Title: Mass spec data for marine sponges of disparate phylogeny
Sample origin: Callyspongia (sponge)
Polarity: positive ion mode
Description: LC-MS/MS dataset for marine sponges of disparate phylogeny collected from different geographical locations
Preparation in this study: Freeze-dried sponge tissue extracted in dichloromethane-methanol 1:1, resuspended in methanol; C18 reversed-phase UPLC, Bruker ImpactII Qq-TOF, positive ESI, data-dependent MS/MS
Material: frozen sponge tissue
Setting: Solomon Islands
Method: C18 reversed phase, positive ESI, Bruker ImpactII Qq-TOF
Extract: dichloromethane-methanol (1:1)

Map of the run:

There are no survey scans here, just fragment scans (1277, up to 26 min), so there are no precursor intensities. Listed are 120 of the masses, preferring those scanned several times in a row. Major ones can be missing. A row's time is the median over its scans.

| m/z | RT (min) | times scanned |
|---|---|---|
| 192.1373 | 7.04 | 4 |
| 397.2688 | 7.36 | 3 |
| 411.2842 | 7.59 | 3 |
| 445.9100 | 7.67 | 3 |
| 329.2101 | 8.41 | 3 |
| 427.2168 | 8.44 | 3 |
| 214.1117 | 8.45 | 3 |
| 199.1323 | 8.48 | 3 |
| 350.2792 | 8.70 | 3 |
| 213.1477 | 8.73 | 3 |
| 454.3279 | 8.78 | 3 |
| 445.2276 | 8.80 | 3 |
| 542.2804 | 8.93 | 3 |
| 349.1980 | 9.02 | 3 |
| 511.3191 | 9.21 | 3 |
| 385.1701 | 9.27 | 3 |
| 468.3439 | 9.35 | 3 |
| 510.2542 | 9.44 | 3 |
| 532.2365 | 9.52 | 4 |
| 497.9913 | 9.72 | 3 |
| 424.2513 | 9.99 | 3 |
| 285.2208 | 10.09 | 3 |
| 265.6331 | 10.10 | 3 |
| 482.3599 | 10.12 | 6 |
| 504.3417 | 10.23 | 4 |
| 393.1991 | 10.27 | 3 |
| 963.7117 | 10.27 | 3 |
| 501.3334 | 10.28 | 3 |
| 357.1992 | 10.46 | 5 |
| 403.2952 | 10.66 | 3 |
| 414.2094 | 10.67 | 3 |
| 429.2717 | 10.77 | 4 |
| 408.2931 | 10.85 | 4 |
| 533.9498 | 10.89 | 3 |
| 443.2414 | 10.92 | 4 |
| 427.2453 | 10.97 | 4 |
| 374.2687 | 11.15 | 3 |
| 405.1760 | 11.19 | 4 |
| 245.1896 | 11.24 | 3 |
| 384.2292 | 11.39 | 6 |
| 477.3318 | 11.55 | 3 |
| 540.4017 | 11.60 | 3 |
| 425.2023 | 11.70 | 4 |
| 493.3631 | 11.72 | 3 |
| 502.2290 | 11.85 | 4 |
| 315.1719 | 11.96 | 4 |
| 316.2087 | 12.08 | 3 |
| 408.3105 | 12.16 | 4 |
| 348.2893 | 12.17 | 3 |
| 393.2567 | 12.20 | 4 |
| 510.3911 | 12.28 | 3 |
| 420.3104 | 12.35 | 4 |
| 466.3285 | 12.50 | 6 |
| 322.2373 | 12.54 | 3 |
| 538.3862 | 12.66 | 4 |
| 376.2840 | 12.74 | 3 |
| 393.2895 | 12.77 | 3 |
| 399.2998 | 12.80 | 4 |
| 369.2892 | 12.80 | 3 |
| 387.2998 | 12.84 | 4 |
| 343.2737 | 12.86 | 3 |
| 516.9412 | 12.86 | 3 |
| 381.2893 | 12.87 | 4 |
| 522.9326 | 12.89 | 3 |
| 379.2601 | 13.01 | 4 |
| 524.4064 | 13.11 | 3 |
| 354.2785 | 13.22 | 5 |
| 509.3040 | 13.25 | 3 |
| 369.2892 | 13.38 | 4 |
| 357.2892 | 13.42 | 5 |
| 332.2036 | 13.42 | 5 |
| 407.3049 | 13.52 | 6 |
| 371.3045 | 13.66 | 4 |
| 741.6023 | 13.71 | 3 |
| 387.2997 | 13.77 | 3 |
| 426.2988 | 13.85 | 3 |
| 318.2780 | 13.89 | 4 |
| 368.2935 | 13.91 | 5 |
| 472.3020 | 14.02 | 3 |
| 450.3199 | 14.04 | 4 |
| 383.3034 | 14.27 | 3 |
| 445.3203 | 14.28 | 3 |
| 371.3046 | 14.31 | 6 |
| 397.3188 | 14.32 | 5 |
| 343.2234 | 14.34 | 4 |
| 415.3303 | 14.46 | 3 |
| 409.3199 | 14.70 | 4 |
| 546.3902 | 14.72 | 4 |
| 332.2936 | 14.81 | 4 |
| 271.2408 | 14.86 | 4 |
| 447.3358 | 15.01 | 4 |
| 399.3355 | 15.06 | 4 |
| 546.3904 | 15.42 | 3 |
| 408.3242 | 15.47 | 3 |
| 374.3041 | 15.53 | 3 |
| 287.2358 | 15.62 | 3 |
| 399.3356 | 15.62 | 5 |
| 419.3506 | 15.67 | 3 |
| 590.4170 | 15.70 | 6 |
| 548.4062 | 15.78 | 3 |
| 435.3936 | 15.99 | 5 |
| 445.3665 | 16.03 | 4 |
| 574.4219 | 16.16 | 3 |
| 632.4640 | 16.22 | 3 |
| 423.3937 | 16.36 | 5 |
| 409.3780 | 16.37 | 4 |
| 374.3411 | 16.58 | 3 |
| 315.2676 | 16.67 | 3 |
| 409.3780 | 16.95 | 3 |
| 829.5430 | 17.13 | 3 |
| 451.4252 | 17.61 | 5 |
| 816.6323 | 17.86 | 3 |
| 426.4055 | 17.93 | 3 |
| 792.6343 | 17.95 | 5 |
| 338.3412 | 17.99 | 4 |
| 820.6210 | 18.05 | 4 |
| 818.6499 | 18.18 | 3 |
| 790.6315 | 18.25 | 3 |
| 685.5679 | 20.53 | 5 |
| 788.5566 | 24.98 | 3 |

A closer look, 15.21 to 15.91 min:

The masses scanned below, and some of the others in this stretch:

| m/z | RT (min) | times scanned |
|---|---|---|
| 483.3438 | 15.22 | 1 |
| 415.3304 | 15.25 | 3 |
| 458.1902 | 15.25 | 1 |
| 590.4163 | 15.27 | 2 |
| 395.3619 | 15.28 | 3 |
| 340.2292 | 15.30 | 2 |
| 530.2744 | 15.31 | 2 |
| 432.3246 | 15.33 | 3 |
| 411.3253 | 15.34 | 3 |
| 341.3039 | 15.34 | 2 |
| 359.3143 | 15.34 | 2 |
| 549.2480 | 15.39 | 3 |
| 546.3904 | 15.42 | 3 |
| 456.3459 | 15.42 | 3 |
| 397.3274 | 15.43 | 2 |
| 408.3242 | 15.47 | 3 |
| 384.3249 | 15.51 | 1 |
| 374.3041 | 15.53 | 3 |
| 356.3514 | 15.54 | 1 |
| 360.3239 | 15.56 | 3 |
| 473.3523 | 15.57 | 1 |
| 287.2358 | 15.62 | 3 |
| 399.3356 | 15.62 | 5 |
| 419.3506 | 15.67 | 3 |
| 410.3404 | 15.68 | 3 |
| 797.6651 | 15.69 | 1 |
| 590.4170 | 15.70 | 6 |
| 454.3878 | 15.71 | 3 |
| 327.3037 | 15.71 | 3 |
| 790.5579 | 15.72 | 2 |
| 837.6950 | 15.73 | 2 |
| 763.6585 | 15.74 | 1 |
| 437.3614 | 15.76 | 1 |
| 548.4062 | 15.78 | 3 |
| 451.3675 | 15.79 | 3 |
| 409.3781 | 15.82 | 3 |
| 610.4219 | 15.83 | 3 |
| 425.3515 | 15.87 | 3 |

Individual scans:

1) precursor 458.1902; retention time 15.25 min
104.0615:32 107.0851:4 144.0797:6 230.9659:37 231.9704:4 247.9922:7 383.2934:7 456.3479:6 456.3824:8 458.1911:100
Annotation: Small ions: 144.0797 C10H10N+, 107.0851 C8H11+. No formula scored well. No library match.

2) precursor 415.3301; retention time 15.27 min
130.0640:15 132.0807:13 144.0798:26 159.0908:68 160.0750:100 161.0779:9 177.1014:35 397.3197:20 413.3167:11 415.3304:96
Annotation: [M+H]+ of C26H42N2O2: C16 0 N-Acyl Serotonin, CCCCCCCCCCCCCCCC(=O)NCCc1c[nH]c2ccc(O)cc12, or an isomer much like it.
Candidates for C26H42N2O2 [M+H]+, with the chance of each: 0.39 C16 0 N-Acyl Serotonin, CCCCCCCCCCCCCCCC(=O)NCCc1c[nH]c2ccc(O)cc12; 0.06 N-[2-(1-hydroxyindol-3-yl)ethyl]hexadecanamide, CCCCCCCCCCCCCCCC(=O)NCCc1cn(O)c2ccccc12; 0.55 not listed
Peaks: 415.3304 = precursor; 397.3197 = C26H41N2O+ (loss of H2O); 177.1014 = C10H13N2O+; 160.0750 = C10H10NO+; 159.0908 = C10H11N2+; 144.0798 = C10H10N+; 132.0807 = C9H10N+; 130.0640 = C9H8N+

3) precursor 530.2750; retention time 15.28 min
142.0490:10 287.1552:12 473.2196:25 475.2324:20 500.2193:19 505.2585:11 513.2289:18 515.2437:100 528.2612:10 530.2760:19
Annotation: Small ions: 142.0490 C6H8NO3+. No formula scored well. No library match.

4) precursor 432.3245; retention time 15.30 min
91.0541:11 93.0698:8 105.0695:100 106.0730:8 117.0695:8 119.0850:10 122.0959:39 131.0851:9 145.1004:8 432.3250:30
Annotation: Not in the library, but it fragments like FA 22:6 amide of dopamine offset by -31.9898 = -O2. Likely C30H41NO, observed as [M+H]+. Reads as two oxygens fewer. Treat the relationship as a lead only.
Peaks: 432.3250 = precursor; 145.1004 = C11H13+; 131.0851 = C10H11+; 122.0959 = C8H12N+; 119.0850 = C9H11+; 117.0695 = C9H9+; 105.0695 = C8H9+; 93.0698 = C7H9+; 91.0541 = C7H7+

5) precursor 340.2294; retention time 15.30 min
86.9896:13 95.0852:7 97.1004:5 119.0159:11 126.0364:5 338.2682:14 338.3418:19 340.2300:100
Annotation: Small ions: 97.1004 C7H13+, 95.0852 C7H11+. No formula scored well. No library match.

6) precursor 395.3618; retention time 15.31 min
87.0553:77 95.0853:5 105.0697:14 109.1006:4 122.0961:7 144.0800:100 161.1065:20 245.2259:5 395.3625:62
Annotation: Level 4: C24H47N2O2+.
Peaks: 395.3625 = precursor; 161.1065 = C10H13N2+; 144.0800 = C10H10N+; 122.0961 = C8H12N+; 109.1006 = C8H13+; 105.0697 = C8H9+; 95.0853 = C7H11+; 87.0553 = C3H7N2O+

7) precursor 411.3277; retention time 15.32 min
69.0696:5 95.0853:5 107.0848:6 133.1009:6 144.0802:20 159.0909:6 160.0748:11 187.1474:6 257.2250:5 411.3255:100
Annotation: Small ions: 159.0909 C10H11N2+, 144.0802 C10H10N+, 133.1009 C10H13+, 107.0848 C8H11+, 95.0853 C7H11+, 69.0696 C5H9+. No formula scored well. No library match.

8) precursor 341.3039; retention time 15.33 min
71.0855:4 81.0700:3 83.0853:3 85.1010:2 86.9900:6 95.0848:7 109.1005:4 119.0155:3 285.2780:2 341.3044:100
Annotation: Tentatively the lipid MG 18:0 (C21H42O4, [M+H-H2O]+).
Peaks: 341.3044 = precursor; 285.2780 = C18H37O2+ (loss of C3H4O); 109.1005 = C8H13+; 95.0848 = C7H11+; 85.1010 = C6H13+; 83.0853 = C6H11+; 81.0700 = C6H9+; 71.0855 = C5H11+

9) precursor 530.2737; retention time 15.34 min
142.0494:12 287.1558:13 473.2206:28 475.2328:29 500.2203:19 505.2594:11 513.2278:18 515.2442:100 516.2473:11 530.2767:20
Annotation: Small ions: 142.0494 C6H8NO3+. No formula scored well. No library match.

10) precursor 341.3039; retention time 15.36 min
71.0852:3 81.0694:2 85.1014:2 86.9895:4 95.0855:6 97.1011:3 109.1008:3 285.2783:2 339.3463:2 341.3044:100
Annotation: Probably MG 18:0, C21H42O4, as [M+H-H2O]+.
Peaks: 341.3044 = precursor; 285.2783 = C18H37O2+ (loss of C3H4O); 109.1008 = C8H13+; 97.1011 = C7H13+; 95.0855 = C7H11+; 85.1014 = C6H13+; 81.0694 = C6H9+; 71.0852 = C5H11+

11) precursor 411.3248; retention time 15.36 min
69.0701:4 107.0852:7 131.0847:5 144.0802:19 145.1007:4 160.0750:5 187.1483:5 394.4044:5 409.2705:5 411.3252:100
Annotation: Ion formula probably C28H43O2+. This ion alone may not settle the call.
Peaks: 411.3252 = precursor; 187.1483 = C14H19+; 145.1007 = C11H13+; 131.0847 = C10H11+; 107.0852 = C8H11+; 69.0701 = C5H9+

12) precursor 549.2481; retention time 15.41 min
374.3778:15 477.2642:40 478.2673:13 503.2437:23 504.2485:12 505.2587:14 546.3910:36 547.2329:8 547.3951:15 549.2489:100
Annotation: Ion formula probably C33H33N4O4+. This scan alone may not settle the call.

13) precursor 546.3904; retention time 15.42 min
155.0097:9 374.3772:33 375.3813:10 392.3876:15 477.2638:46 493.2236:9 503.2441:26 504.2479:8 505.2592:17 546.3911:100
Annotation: No formula scored well. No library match.

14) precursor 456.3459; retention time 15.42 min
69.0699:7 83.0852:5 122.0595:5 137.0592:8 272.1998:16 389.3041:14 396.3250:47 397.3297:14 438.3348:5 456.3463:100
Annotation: Ion formula probably C29H46NO3+.
Candidates for C29H45NO3 [M+H]+, with the chance of each: 0.18 CC(=O)OC1CCC2(C)C(C1)C(=O)CC1C3CCC4C(C)C5CCC(C)CN5CC4C3CC12; 0.09 CC(=O)N1CC(C)CCC1C(C)C1(C)C2=CCC3C(CC=C4CC(O)CCC43C)C2CC1O; 0.73 not listed
Peaks: 456.3463 = precursor; 438.3348 = C29H44NO2+ (loss of H2O); 396.3250 = C27H42NO+ (loss of C2H4O2); 389.3041 = C25H41O3+ (loss of C4H5N); 272.1998 = C18H26NO+; 137.0592 = C8H9O2+; 122.0595 = C7H8NO+; 83.0852 = C6H11+; 69.0699 = C5H9+

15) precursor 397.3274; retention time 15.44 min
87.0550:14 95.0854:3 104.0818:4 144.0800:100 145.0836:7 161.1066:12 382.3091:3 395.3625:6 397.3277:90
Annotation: Small ions: 161.1066 C10H13N2+, 144.0800 C10H10N+, 87.0550 C3H7N2O+. Formula candidates: C20H41N6O2+, score 0.23. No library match.

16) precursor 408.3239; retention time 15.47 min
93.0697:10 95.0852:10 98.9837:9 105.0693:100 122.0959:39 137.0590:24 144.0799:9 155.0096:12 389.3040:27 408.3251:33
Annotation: Likely formula C28H41NO ([M+H]+, ion C28H42NO+). Class: Fatty Acyls.
Peaks: 408.3251 = precursor; 144.0799 = C10H10N+; 122.0959 = C8H12N+; 105.0693 = C8H9+; 95.0852 = C7H11+; 93.0697 = C7H9+

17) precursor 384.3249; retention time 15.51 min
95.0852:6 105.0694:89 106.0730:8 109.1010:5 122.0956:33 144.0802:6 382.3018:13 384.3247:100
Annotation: Likely formula C26H41NO ([M+H]+, ion C26H42NO+). Class: Fatty Acyls.
Peaks: 384.3247 = precursor; 144.0802 = C10H10N+; 122.0956 = C8H12N+; 109.1010 = C8H13+; 105.0694 = C8H9+; 95.0852 = C7H11+

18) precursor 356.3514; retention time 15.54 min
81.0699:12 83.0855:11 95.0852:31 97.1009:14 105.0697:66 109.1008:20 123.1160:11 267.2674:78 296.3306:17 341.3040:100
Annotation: Ion formula probably C22H46NO2+.
Peaks: 296.3306 = C20H42N+ (loss of C2H4O2); 267.2674 = C18H35O+ (loss of C4H11NO); 123.1160 = C9H15+; 109.1008 = C8H13+; 105.0697 = C8H9+; 97.1009 = C7H13+; 95.0852 = C7H11+; 83.0855 = C6H11+; 81.0699 = C6H9+

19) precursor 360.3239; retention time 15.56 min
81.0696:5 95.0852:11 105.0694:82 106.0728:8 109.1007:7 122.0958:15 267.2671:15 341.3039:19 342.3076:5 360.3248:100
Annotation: Tentatively C16 0 N-Acyl 2-phenylethylamine, CCCCCCCCCCCCCCCC(=O)NCCc1ccccc1 or a related isomer (C24H41NO, [M+H]+). Class: Fatty Acyls.
Peaks: 360.3248 = precursor; 267.2671 = C18H35O+ (loss of C6H7N); 122.0958 = C8H12N+; 109.1007 = C8H13+; 105.0694 = C8H9+; 95.0852 = C7H11+; 81.0696 = C6H9+

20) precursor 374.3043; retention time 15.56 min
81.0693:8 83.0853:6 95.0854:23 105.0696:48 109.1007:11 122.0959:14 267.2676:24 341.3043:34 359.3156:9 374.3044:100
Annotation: Likely formula C24H39NO2 ([M+H]+, ion C24H40NO2+). Class: Fatty Acyls.
Candidates for C24H39NO2 [M+H]+, with the chance of each: 0.15 CCCCCCCCCCCCCCC(=O)C(=O)NCCc1ccccc1 (in silico); 0.04 7-oxo-N-(2-phenylethyl)hexadecanamide, CCCCCCCCCC(=O)CCCCCC(=O)NCCc1ccccc1; 0.04 9-oxo-N-(2-phenylethyl)hexadecanamide, CCCCCCCC(=O)CCCCCCCC(=O)NCCc1ccccc1; 0.77 not listed
Peaks: 374.3044 = precursor; 267.2676 = C18H35O+; 122.0959 = C8H12N+; 109.1007 = C8H13+; 105.0696 = C8H9+; 95.0854 = C7H11+; 83.0853 = C6H11+; 81.0693 = C6H9+

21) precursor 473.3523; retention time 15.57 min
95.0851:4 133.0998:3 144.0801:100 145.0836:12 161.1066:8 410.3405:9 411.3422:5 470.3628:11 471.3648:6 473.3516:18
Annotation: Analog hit: FA 22:6 amide of tryptamine | [M+H]+ | delta +2.0157 | +H2. So [M+H]+ of C32H44N2O. Reads as two more hydrogens (a reduced form). The formula is firmer than the structure.
Peaks: 473.3516 = precursor; 161.1066 = C10H13N2+; 144.0801 = C10H10N+; 133.0998 = C10H13+; 95.0851 = C7H11+

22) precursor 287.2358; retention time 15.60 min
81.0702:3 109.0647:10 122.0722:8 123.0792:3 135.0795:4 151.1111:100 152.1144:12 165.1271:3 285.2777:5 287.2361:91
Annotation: The ion is C20H31O+.
Peaks: 287.2361 = precursor; 151.1111 = C10H15O+; 135.0795 = C9H11O+; 109.0647 = C7H9O+

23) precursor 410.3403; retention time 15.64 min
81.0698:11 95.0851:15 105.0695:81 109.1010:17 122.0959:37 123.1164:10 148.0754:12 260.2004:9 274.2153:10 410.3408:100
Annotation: Likely formula C28H43NO ([M+H]+, ion C28H44NO+).
Peaks: 410.3408 = precursor; 274.2153 = C18H28NO+; 260.2004 = C17H26NO+; 148.0754 = C9H10NO+; 123.1164 = C9H15+; 122.0959 = C8H12N+; 109.1010 = C8H13+; 105.0695 = C8H9+; 95.0851 = C7H11+; 81.0698 = C6H9+

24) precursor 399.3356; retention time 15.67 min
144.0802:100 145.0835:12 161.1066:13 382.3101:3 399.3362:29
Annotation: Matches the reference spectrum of N-Palmitoyltryptamine. Formula C26H42N2O, ion [M+H]+, structure CCCCCCCCCCCCCCCC(=O)NCCc1c[nH]c2ccccc12. Chain, branch and double-bond positions are not determined. Compound class: Organoheterocyclic compounds / Indoles and derivatives.
Peaks: 399.3362 = precursor; 382.3101 = C26H40NO+ (loss of NH3); 161.1066 = C10H13N2+; 144.0802 = C10H10N+

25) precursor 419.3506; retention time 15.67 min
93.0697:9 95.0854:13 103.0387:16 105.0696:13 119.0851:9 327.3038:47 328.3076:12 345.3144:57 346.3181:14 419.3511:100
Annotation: Ion formula probably C27H47O3+.
Peaks: 419.3511 = precursor; 345.3144 = C24H41O+ (loss of C3H6O2); 327.3038 = C24H39+ (loss of C3H8O3); 119.0851 = C9H11+; 105.0696 = C8H9+; 103.0387 = C4H7O3+; 95.0854 = C7H11+; 93.0697 = C7H9+

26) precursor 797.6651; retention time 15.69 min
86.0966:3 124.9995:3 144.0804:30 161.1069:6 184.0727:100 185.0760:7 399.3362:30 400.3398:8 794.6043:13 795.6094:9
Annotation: Elutes with scan 24, and together they fit one molecule, C26H42N2O, as [M+H]+ there and [2M+H]+ here. From this scan alone: Small ions: 161.1069 C10H13N2+, 144.0804 C10H10N+. No formula scored well. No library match.

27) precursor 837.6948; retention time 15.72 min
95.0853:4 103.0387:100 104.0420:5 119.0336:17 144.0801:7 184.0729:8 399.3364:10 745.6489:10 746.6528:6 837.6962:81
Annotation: Ion formula probably C54H93O6+.
Peaks: 837.6962 = precursor; 745.6489 = C51H85O3+ (loss of C3H8O3); 119.0336 = C4H7O4+; 103.0387 = C4H7O3+

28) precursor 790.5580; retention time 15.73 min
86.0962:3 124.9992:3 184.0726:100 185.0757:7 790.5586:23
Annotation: Likely formula C42H80NO10P ([M+H]+, ion C42H81NO10P+). Class: Glycerophospholipids.
Peaks: 790.5586 = precursor; 184.0726 = C5H15NO4P+

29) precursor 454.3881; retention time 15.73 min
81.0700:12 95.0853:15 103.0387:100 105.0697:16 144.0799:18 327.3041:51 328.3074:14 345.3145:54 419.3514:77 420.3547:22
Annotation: Tentatively the lipid MG 24:3 (C27H48O4, [M+NH4]+).
Peaks: 419.3514 = C27H47O3+ (loss of H2O + NH3); 345.3145 = C24H41O+; 327.3041 = C24H39+; 105.0697 = C8H9+; 103.0387 = C4H7O3+; 95.0853 = C7H11+; 81.0700 = C6H9+

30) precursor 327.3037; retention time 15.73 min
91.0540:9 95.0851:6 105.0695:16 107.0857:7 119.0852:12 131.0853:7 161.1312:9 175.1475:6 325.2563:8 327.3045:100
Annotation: The ion is C24H39+.
Peaks: 327.3045 = precursor; 175.1475 = C13H19+; 161.1312 = C12H17+; 131.0853 = C10H11+; 119.0852 = C9H11+; 107.0857 = C8H11+; 105.0695 = C8H9+; 95.0851 = C7H11+; 91.0540 = C7H7+

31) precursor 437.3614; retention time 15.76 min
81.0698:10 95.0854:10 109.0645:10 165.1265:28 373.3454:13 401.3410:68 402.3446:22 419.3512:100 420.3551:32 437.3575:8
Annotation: Comes out with scan 29, and together they fit one molecule, C27H48O4, as [M+NH4]+ there and [M+H]+ here. That would make the ion C27H49O4+.
Peaks: 437.3575 = precursor; 419.3512 = C27H47O3+ (loss of H2O); 401.3410 = C27H45O2+ (loss of 2 H2O); 373.3454 = C26H45O+ (loss of CH2O2 + H2O); 165.1265 = C11H17O+; 109.0645 = C7H9O+; 95.0854 = C7H11+; 81.0698 = C6H9+

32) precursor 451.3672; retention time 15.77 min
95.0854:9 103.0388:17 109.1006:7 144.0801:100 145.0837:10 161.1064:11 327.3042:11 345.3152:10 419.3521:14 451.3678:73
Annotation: Likely formula C30H46N2O ([M+H]+, ion C30H47N2O+). Class: Indoles and derivatives.
Peaks: 451.3678 = precursor; 345.3152 = C24H41O+; 327.3042 = C24H39+; 161.1064 = C10H13N2+; 144.0801 = C10H10N+; 109.1006 = C8H13+; 95.0854 = C7H11+

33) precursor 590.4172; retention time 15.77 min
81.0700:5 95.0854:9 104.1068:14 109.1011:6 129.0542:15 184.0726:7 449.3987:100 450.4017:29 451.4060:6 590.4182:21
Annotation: The ion is C31H61NO7P+. Class: Glycerophospholipids.
Peaks: 590.4182 = precursor; 449.3987 = C29H53O3+; 184.0726 = C5H15NO4P+; 129.0542 = C6H9O3+; 109.1011 = C8H13+; 104.1068 = C5H14NO+; 95.0854 = C7H11+; 81.0700 = C6H9+

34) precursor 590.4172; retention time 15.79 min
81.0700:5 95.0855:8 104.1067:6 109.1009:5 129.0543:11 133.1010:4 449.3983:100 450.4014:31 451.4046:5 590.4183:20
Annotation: The ion is C31H61NO7P+.
Peaks: 590.4183 = precursor; 449.3983 = C29H53O3+; 133.1010 = C10H13+; 129.0543 = C6H9O3+; 109.1009 = C8H13+; 104.1067 = C5H14NO+; 95.0855 = C7H11+; 81.0700 = C6H9+

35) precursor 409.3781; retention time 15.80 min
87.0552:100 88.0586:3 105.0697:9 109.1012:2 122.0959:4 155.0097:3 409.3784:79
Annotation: Level 4: C25H49N2O2+.
Peaks: 409.3784 = precursor; 122.0959 = C8H12N+; 105.0697 = C8H9+; 87.0552 = C3H7N2O+

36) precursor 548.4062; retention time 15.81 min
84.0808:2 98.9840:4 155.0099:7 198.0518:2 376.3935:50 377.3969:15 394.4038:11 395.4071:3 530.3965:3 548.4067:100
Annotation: Probably LPE O-24:2, C29H58NO6P, as [M+H]+.
Peaks: 548.4067 = precursor; 530.3965 = C29H57NO5P+ (loss of H2O); 394.4038 = C26H52NO+; 376.3935 = C26H50N+; 198.0518 = C5H13NO5P+; 155.0099 = C3H8O5P+; 98.9840 = H4O4P+; 84.0808 = C5H10N+

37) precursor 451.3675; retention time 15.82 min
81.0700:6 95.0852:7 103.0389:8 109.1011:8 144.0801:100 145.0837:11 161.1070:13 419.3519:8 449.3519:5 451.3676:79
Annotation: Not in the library, but it fragments like FA 16:1 amide of tryptamine offset by +54.0470 = +C4H6. So [M+H]+ of C30H46N2O. The link is tentative.
Peaks: 451.3676 = precursor; 161.1070 = C10H13N2+; 144.0801 = C10H10N+; 109.1011 = C8H13+; 95.0852 = C7H11+; 81.0700 = C6H9+

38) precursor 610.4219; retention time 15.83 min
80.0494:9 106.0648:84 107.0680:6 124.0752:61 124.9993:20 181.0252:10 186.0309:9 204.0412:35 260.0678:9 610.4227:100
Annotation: Small ions: 106.0648 C7H8N+, 80.0494 C5H6N+. No formula scored well. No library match.

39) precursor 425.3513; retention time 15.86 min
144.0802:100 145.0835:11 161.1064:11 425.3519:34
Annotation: Tentatively the lipid FA 18:1 amide of tryptamine (C28H44N2O, [M+H]+).
Peaks: 425.3519 = precursor; 161.1064 = C10H13N2+; 144.0802 = C10H10N+

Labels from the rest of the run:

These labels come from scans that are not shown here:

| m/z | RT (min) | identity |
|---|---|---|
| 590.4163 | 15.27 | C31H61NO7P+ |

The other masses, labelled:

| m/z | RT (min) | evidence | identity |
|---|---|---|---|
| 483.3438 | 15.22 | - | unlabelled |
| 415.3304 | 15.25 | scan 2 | C16 0 N-Acyl Serotonin or an isomer, C26H42N2O2 [M+H]+ |
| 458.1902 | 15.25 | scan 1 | unlabelled |
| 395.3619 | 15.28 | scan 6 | C24H47N2O2+ |
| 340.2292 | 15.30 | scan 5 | unlabelled |
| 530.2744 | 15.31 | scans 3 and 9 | unlabelled |
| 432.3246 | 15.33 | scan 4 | probably C30H41NO [M+H]+ |
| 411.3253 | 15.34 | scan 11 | tentatively C28H43O2+ |
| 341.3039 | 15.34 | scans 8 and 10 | likely MG 18:0, C21H42O4 [M+H-H2O]+ |
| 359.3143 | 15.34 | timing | probably [M+H]+ of the molecule that gives 341.3039 (likely MG 18:0) |
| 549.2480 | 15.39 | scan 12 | tentatively C33H33N4O4+ |
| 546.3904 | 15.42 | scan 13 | unlabelled |
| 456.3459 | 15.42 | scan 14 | tentatively C29H46NO3+ |
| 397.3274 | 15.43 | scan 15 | unlabelled |
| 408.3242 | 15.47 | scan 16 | probably C28H41NO [M+H]+ |
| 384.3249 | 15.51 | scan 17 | probably C26H41NO [M+H]+ |
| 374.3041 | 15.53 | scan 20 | probably C24H39NO2 [M+H]+ |
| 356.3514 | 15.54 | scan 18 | tentatively C22H46NO2+ |
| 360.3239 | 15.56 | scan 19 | tentatively C16 0 N-Acyl 2-phenylethylamine or an isomer, C24H41NO [M+H]+ |
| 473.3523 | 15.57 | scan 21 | probably C32H44N2O [M+H]+ |
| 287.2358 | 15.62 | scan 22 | C20H31O+ |
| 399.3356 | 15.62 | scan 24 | putatively N-Palmitoyltryptamine or an isomer, C26H42N2O [M+H]+ |
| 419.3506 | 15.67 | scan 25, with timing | probably [M+H-H2O]+ of the molecule that gives 454.3878 (tentatively MG 24:3) |
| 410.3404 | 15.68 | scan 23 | probably C28H43NO [M+H]+ |
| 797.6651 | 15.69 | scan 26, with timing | probably [2M+H]+ of the molecule that gives 399.3356 (putatively N-Palmitoyltryptamine or an isomer) |
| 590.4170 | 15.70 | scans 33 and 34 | C31H61NO7P+ |
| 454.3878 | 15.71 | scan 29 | tentatively MG 24:3, C27H48O4 [M+NH4]+ |
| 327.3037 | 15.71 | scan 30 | C24H39+ |
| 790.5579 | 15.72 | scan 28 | probably C42H80NO10P [M+H]+ |
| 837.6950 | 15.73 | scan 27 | tentatively C54H93O6+ |
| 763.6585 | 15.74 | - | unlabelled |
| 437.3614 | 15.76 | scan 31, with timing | probably [M+H]+ of the molecule that gives 454.3878 (tentatively MG 24:3) |
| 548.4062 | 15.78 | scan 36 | likely LPE O-24:2, C29H58NO6P [M+H]+ |
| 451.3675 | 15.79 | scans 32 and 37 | probably C30H46N2O [M+H]+ |
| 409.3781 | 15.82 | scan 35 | C25H49N2O2+ |
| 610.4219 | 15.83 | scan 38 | unlabelled |
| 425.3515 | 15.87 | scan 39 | tentatively FA 18:1 amide of tryptamine, C28H44N2O [M+H]+ |

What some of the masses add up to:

- At 15.34 min, 2 masses probably come from one molecule, likely MG 18:0 (C21H42O4): 341.3039 [M+H-H2O]+ and 359.3143 [M+H]+.
- At 15.62 min, 2 masses probably come from one molecule, putatively N-Palmitoyltryptamine or an isomer (C26H42N2O): 399.3356 [M+H]+ and 797.6651 [2M+H]+.
- At 15.71 min, 3 masses probably come from one molecule, tentatively MG 24:3 (C27H48O4): 454.3878 [M+NH4]+, 437.3614 [M+H]+ and 419.3506 [M+H-H2O]+.